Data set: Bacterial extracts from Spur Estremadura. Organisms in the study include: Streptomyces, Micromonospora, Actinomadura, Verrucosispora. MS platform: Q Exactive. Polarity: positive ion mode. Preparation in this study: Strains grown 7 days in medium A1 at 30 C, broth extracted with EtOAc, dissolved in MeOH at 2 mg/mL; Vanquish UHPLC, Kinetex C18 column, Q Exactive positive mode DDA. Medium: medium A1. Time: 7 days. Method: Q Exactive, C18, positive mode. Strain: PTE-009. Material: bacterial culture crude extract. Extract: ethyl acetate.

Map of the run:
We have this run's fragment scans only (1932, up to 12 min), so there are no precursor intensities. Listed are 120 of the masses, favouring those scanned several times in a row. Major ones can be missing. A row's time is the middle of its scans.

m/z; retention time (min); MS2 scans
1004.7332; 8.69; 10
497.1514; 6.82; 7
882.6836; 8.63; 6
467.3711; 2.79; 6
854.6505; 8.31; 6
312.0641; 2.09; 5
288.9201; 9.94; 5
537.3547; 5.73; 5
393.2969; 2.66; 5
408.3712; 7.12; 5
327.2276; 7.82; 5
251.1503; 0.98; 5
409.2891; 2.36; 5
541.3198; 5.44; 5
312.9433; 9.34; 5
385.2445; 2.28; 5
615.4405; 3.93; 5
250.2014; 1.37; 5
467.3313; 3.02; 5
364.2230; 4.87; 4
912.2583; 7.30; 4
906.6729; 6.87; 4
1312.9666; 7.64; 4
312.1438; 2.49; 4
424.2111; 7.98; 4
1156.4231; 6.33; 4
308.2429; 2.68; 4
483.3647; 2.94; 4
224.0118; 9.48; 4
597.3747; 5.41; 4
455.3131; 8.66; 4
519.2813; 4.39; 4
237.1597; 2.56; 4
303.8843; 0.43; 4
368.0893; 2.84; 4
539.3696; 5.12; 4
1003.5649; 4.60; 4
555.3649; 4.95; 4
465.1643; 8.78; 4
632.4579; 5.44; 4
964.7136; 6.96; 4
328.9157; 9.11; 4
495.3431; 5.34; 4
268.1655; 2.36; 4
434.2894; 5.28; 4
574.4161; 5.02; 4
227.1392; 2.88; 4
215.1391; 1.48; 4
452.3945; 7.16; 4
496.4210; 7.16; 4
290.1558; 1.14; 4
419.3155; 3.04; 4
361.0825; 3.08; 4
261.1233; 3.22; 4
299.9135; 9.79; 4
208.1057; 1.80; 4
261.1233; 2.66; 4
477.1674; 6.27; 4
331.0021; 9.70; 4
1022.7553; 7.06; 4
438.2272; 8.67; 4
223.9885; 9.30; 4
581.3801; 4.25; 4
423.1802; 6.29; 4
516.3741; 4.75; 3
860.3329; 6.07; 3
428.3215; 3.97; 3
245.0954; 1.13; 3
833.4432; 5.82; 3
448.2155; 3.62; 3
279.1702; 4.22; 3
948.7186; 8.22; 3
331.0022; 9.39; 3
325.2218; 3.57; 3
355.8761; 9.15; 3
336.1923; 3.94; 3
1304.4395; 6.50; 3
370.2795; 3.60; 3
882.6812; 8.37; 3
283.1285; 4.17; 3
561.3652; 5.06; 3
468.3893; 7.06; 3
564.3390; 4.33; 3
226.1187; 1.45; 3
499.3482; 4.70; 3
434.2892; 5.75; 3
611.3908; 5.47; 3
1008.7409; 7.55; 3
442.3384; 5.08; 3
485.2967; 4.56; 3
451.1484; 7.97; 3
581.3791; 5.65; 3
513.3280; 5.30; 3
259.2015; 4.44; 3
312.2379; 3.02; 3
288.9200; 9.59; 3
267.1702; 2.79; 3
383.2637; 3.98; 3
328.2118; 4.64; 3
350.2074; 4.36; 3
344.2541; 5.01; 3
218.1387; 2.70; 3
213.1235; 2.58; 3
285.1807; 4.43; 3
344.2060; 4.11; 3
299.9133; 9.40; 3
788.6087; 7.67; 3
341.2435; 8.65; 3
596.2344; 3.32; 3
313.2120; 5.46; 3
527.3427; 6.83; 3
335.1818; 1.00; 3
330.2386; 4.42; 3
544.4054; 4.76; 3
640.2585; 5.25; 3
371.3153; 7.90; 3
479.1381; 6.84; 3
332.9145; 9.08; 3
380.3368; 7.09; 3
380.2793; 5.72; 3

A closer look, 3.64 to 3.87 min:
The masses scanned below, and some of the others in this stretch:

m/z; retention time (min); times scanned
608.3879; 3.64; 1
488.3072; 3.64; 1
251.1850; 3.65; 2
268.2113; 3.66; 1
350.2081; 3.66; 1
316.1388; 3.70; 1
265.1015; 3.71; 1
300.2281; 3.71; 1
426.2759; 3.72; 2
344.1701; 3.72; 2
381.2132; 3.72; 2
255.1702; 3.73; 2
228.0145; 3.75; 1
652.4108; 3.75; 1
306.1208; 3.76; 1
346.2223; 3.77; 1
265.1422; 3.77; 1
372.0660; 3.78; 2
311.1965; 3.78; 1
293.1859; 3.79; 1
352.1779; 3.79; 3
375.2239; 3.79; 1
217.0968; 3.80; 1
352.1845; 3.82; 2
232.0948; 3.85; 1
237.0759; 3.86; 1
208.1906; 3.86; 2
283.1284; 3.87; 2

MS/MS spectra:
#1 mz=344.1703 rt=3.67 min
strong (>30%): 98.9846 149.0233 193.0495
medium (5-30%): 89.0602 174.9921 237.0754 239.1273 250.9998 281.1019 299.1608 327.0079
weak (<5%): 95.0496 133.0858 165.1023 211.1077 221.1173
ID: Best ion formula, uncertain: C16H26NO7+. Much of the strong signal is not assigned to this ion.

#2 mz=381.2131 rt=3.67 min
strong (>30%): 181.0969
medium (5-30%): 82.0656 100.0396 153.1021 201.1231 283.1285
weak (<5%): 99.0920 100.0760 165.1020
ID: Best ion formula, uncertain: C16H30N4NaO5+. Another ion of the same compound would help confirm this.
Peaks:
82.0656 C5H8N+
100.0396 C4H6NO2+

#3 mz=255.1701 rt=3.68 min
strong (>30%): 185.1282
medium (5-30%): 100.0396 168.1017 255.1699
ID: Best ion formula, uncertain: C13H23N2O3+. A better scan would help confirm this.
Peaks:
100.0396 C4H6NO2+
168.1017 C9H14NO2+ loss of C4H9NO
185.1282 C9H17N2O2+ loss of C4H6O
255.1699 C13H23N2O3+ precursor

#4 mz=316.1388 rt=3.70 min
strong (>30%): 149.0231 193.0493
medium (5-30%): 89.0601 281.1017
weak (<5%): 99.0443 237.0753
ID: Ion C14H22NO7+, likely [M+NH4]+ of C14H18O7; structure open.
Possible structures for C14H18O7 [M+NH4]+ (probability):
4-[2-[2-(2-hydroxyethoxy)ethoxy]ethoxycarbonyl]benzoic acid, O=C(O)c1ccc(C(=O)OCCOCCOCCO)cc1 (8%)
2-[2-[2-(2-hydroxyethoxy)ethoxy]ethoxycarbonyl]benzoic acid, O=C(O)c1ccccc1C(=O)OCCOCCOCCO (7%)
O=C(OCCO)c1ccccc1C(=O)OCCOCCO (in silico) (4%)
something else (81%)
Peaks:
89.0601 C4H9O2+
149.0231 C8H5O3+
237.0753 C12H13O5+
281.1017 C14H17O6+ loss of H2O + NH3

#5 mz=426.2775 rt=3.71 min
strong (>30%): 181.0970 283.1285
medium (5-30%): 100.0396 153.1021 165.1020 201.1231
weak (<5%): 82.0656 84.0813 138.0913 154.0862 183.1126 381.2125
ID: Best ion formula, uncertain: C20H36N5O5+.
Peaks:
82.0656 C5H8N+
100.0396 C4H6NO2+
153.1021 C8H13N2O+
165.1020 C9H13N2O+
181.0970 C9H13N2O2+
183.1126 C9H15N2O2+
201.1231 C9H17N2O3+
283.1285 C13H19N2O5+
381.2125 C18H29N4O5+ loss of C2H7N

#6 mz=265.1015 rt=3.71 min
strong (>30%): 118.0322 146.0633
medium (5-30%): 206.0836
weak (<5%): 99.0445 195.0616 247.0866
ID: Formula candidates: C13H17N2O2S+ 0.64. Top candidate: [M+H]+ of C13H16N2O2S. If C13H17N2O2S+: fragment formulas: 146.0633 C6H12NOS+, 118.0322 C4H8NOS+.

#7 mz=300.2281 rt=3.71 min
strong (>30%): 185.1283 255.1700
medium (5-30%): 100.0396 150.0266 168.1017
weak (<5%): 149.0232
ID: Precursor loses C2H7N to 255.1700. Formula candidates: C15H30N3O3+ 0.59. Top candidate: [M+H]+ of C15H29N3O3. If C15H30N3O3+: fragments: 255.1700 C13H23N2O3+, 185.1283 C9H17N2O2+, 168.1017 C9H14NO2+, 149.0232 C8H5O3+, 100.0396 C4H6NO2+.

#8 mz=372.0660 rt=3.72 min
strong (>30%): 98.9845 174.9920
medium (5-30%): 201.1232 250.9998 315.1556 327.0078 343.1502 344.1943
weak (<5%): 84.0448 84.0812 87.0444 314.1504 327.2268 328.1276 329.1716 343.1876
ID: Formula candidates: C15H19NO6PS+ 0.17.

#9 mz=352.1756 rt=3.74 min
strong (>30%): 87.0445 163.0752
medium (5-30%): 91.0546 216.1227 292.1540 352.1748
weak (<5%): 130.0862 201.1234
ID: Ion C18H26NO6+, likely [M+H]+ of C18H25NO6; structure open.
Possible structures for C18H25NO6 [M+H]+ (probability):
CC(=O)OCCN(CCOC(C)=O)CCOC(=O)Cc1ccccc1 (in silico) (21%)
something else (79%)
Peaks:
87.0445 C4H7O2+
91.0546 C7H7+
130.0862 C6H12NO2+
163.0752 C10H11O2+
216.1227 C10H18NO4+
292.1540 C16H22NO4+ loss of C2H4O2
352.1748 C18H26NO6+ precursor

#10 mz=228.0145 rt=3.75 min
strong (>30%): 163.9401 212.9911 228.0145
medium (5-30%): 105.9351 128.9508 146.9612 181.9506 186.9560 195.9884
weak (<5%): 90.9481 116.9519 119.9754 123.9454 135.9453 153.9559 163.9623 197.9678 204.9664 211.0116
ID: Reads as inorganic or metal-containing ion.

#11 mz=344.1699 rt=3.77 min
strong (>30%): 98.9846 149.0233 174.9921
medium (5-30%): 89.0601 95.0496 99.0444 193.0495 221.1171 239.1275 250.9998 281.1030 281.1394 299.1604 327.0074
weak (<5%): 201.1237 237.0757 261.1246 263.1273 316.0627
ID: Best ion formula, uncertain: C16H26NO7+. Much of the strong signal is not assigned to this ion.

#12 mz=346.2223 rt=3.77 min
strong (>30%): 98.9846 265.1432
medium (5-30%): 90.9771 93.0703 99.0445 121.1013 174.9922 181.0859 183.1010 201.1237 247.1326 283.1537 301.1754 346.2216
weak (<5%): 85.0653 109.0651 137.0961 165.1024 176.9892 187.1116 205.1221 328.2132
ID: Best ion formula, uncertain: C17H32NO6+. This spectrum alone may not be enough to confirm it.
Peaks:
85.0653 C5H9O+
93.0703 C7H9+
99.0445 C5H7O2+
121.1013 C9H13+
137.0961 C9H13O+
181.0859 C10H13O3+
183.1010 C10H15O3+
247.1326 C15H19O3+
265.1432 C15H21O4+
283.1537 C15H23O5+
346.2216 C17H32NO6+ precursor

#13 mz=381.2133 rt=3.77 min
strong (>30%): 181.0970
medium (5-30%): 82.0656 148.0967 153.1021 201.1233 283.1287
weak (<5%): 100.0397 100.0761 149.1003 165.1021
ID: Low-mass fragments fit 148.0967 C6H14NO3+. Formula candidates: C18H29N4O5+ 0.12.

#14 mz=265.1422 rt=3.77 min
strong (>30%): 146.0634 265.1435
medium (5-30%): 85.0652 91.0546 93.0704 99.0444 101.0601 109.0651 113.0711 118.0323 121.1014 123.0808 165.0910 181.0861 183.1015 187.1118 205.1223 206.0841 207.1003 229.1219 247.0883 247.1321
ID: Best ion formula, uncertain: C15H21O4+.

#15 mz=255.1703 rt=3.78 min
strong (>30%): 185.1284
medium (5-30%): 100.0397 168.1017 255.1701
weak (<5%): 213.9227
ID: Best ion formula, uncertain: C13H23N2O3+. A better scan would help confirm this.
Peaks:
100.0397 C4H6NO2+
168.1017 C9H14NO2+ loss of C4H9NO
185.1284 C9H17N2O2+ loss of C4H6O
255.1701 C13H23N2O3+ precursor

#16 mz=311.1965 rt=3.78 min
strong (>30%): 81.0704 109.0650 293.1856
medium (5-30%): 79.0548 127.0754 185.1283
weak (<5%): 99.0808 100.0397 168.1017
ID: Ion C16H27N2O4+, likely [M+H]+ of C16H26N2O4; structure open.
Peaks:
79.0548 C6H7+
81.0704 C6H9+
109.0650 C7H9O+
127.0754 C7H11O2+
185.1283 C9H17N2O2+
293.1856 C16H25N2O3+ loss of H2O

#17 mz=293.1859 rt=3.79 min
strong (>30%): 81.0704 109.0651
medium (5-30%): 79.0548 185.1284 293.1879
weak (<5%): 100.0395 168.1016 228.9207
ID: Elutes with scan 16, and together they fit one molecule, C16H26N2O4, as [M+H]+ there and [M+H-H2O]+ here. That would make the ion C16H25N2O3+.
Peaks:
79.0548 C6H7+
81.0704 C6H9+
109.0651 C7H9O+
185.1284 C9H17N2O2+
293.1879 C16H25N2O3+ precursor

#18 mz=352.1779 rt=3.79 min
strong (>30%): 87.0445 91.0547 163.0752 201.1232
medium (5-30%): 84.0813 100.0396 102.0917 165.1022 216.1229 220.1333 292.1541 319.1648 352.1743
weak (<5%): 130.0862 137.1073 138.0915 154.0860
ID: Ion C18H26NO6+, likely [M+H]+ of C18H25NO6; structure open.
Possible structures for C18H25NO6 [M+H]+ (probability):
CC(=O)OCCN(CCOC(C)=O)CCOC(=O)Cc1ccccc1 (in silico) (21%)
something else (79%)
Peaks:
84.0813 C5H10N+
87.0445 C4H7O2+
91.0547 C7H7+
100.0396 C4H6NO2+
102.0917 C5H12NO+
154.0860 C8H12NO2+
163.0752 C10H11O2+
216.1229 C10H18NO4+
220.1333 C13H18NO2+
292.1541 C16H22NO4+ loss of C2H4O2
352.1743 C18H26NO6+ precursor

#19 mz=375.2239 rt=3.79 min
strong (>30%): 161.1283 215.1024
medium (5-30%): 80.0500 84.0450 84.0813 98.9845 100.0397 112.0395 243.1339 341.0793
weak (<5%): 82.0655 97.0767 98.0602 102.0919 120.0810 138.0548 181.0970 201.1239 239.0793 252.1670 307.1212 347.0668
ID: Ion C16H31N4O6+, likely [M+H]+ of C16H30N4O6; structure open.
Peaks:
80.0500 C5H6N+
84.0450 C4H6NO+
84.0813 C5H10N+
97.0767 C5H9N2+
100.0397 C4H6NO2+
112.0395 C5H6NO2+
120.0810 C8H10N+
161.1283 C7H17N2O2+
201.1239 C9H17N2O3+
215.1024 C9H15N2O4+
243.1339 C11H19N2O4+

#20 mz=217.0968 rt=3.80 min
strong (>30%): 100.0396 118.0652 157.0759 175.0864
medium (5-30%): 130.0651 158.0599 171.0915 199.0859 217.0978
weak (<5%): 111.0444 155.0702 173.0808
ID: [M+H]+ of C12H12N2O2, probably N-Acetyl-beta-oxotryptamine, CC(=O)NCC(=O)c1c[nH]c2ccccc12.
Possible structures for C12H12N2O2 [M+H]+ (probability):
N-Acetyl-beta-oxotryptamine, CC(=O)NCC(=O)c1c[nH]c2ccccc12 (70%)
N-[(1S)-1-(1H-indol-3-yl)-2-oxoethyl]acetamide, CC(=O)NC(C=O)c1c[nH]c2ccccc12 (4%)
something else (26%)
Peaks:
100.0396 C4H6NO2+ (*C(=O)CNC(C)=O)
118.0652 C8H8N+ (*c1c[nH]c2ccccc12)
130.0651 C9H8N+ indolylmethyl (quinolinium)
157.0759 C10H9N2+ loss of C2H4O2
158.0599 C10H8NO+ (*CC(=O)c1c[nH]c2ccccc12)
171.0915 C11H11N2+ loss of CH2O2
175.0864 C10H11N2O+ loss of C2H2O
199.0859 C12H11N2O+ loss of H2O
217.0978 C12H13N2O2+ precursor

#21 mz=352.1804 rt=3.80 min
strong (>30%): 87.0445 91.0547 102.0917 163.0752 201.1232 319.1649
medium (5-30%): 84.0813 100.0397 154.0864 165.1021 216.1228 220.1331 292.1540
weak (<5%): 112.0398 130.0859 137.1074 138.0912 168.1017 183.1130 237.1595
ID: Ion C18H26NO6+, likely [M+H]+ of C18H25NO6; structure open. A better scan would help confirm this.
Possible structures for C18H25NO6 [M+H]+ (probability):
CC(=O)OCCN(CCOC(C)=O)CCOC(=O)Cc1ccccc1 (in silico) (14%)
something else (86%)
Peaks:
84.0813 C5H10N+
87.0445 C4H7O2+
91.0547 C7H7+
100.0397 C4H6NO2+
102.0917 C5H12NO+
154.0864 C8H12NO2+
163.0752 C10H11O2+
216.1228 C10H18NO4+
220.1331 C13H18NO2+
292.1540 C16H22NO4+ loss of C2H4O2

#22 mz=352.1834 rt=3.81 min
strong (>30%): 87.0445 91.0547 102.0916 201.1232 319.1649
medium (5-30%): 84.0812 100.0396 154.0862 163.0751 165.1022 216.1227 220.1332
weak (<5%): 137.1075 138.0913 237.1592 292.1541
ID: Low-mass fragments fit 87.0445 C4H7O2+, 84.0812 C5H10N+.

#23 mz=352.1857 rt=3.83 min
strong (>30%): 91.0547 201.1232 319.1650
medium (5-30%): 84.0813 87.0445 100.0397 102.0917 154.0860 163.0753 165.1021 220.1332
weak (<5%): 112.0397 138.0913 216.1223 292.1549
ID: Low-mass fragments fit 87.0445 C4H7O2+, 84.0813 C5H10N+. Formula candidates: C17H26N3O5+ 0.11.

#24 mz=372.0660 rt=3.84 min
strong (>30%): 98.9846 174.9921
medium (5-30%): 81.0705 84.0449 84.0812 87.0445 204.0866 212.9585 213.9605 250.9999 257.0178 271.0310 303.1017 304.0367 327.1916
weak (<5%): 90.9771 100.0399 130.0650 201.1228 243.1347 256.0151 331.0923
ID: Low-mass fragments fit 87.0445 C4H7O2+, 84.0812 C5H10N+.

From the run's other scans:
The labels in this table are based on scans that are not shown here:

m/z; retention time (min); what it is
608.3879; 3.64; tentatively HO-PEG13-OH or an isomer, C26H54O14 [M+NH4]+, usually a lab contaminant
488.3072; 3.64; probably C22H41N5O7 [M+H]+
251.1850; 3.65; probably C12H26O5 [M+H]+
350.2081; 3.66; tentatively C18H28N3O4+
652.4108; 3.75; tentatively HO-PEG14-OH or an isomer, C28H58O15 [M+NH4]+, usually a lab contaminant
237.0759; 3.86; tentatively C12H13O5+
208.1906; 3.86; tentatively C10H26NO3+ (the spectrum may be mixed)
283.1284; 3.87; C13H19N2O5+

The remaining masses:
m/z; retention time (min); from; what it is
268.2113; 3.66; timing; probably [M+NH4]+ of the molecule that gives 251.1850 (C12H26O5)
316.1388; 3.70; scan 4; probably C14H18O7 [M+NH4]+
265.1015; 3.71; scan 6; not assigned
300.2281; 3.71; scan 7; not assigned
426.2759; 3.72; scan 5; tentatively C20H36N5O5+
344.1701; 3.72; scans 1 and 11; tentatively C16H26NO7+ (the spectrum may be mixed)
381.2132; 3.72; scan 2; tentatively C16H30N4NaO5+
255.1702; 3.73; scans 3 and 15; tentatively C13H23N2O3+
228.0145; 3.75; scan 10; probably an inorganic or metal-containing ion
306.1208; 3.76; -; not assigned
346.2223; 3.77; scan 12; tentatively C17H32NO6+
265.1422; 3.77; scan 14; tentatively C15H21O4+
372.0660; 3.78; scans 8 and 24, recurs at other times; not assigned (perhaps background, or a peak's tail)
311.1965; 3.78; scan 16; probably C16H26N2O4 [M+H]+
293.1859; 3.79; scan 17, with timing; probably [M+H-H2O]+ of the molecule that gives 311.1965 (C16H26N2O4)
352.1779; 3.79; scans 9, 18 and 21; probably C18H25NO6 [M+H]+
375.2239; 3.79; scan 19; probably C16H30N4O6 [M+H]+
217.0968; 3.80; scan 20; likely N-Acetyl-beta-oxotryptamine, C12H12N2O2 [M+H]+
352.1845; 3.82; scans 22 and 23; not assigned
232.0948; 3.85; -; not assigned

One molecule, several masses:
- At 3.65 min, 2 masses probably come from one molecule, C12H26O5: 251.1850 [M+H]+ and 268.2113 [M+NH4]+.
- At 3.78 min, 2 masses probably come from one molecule, C16H26N2O4: 311.1965 [M+H]+ and 293.1859 [M+H-H2O]+.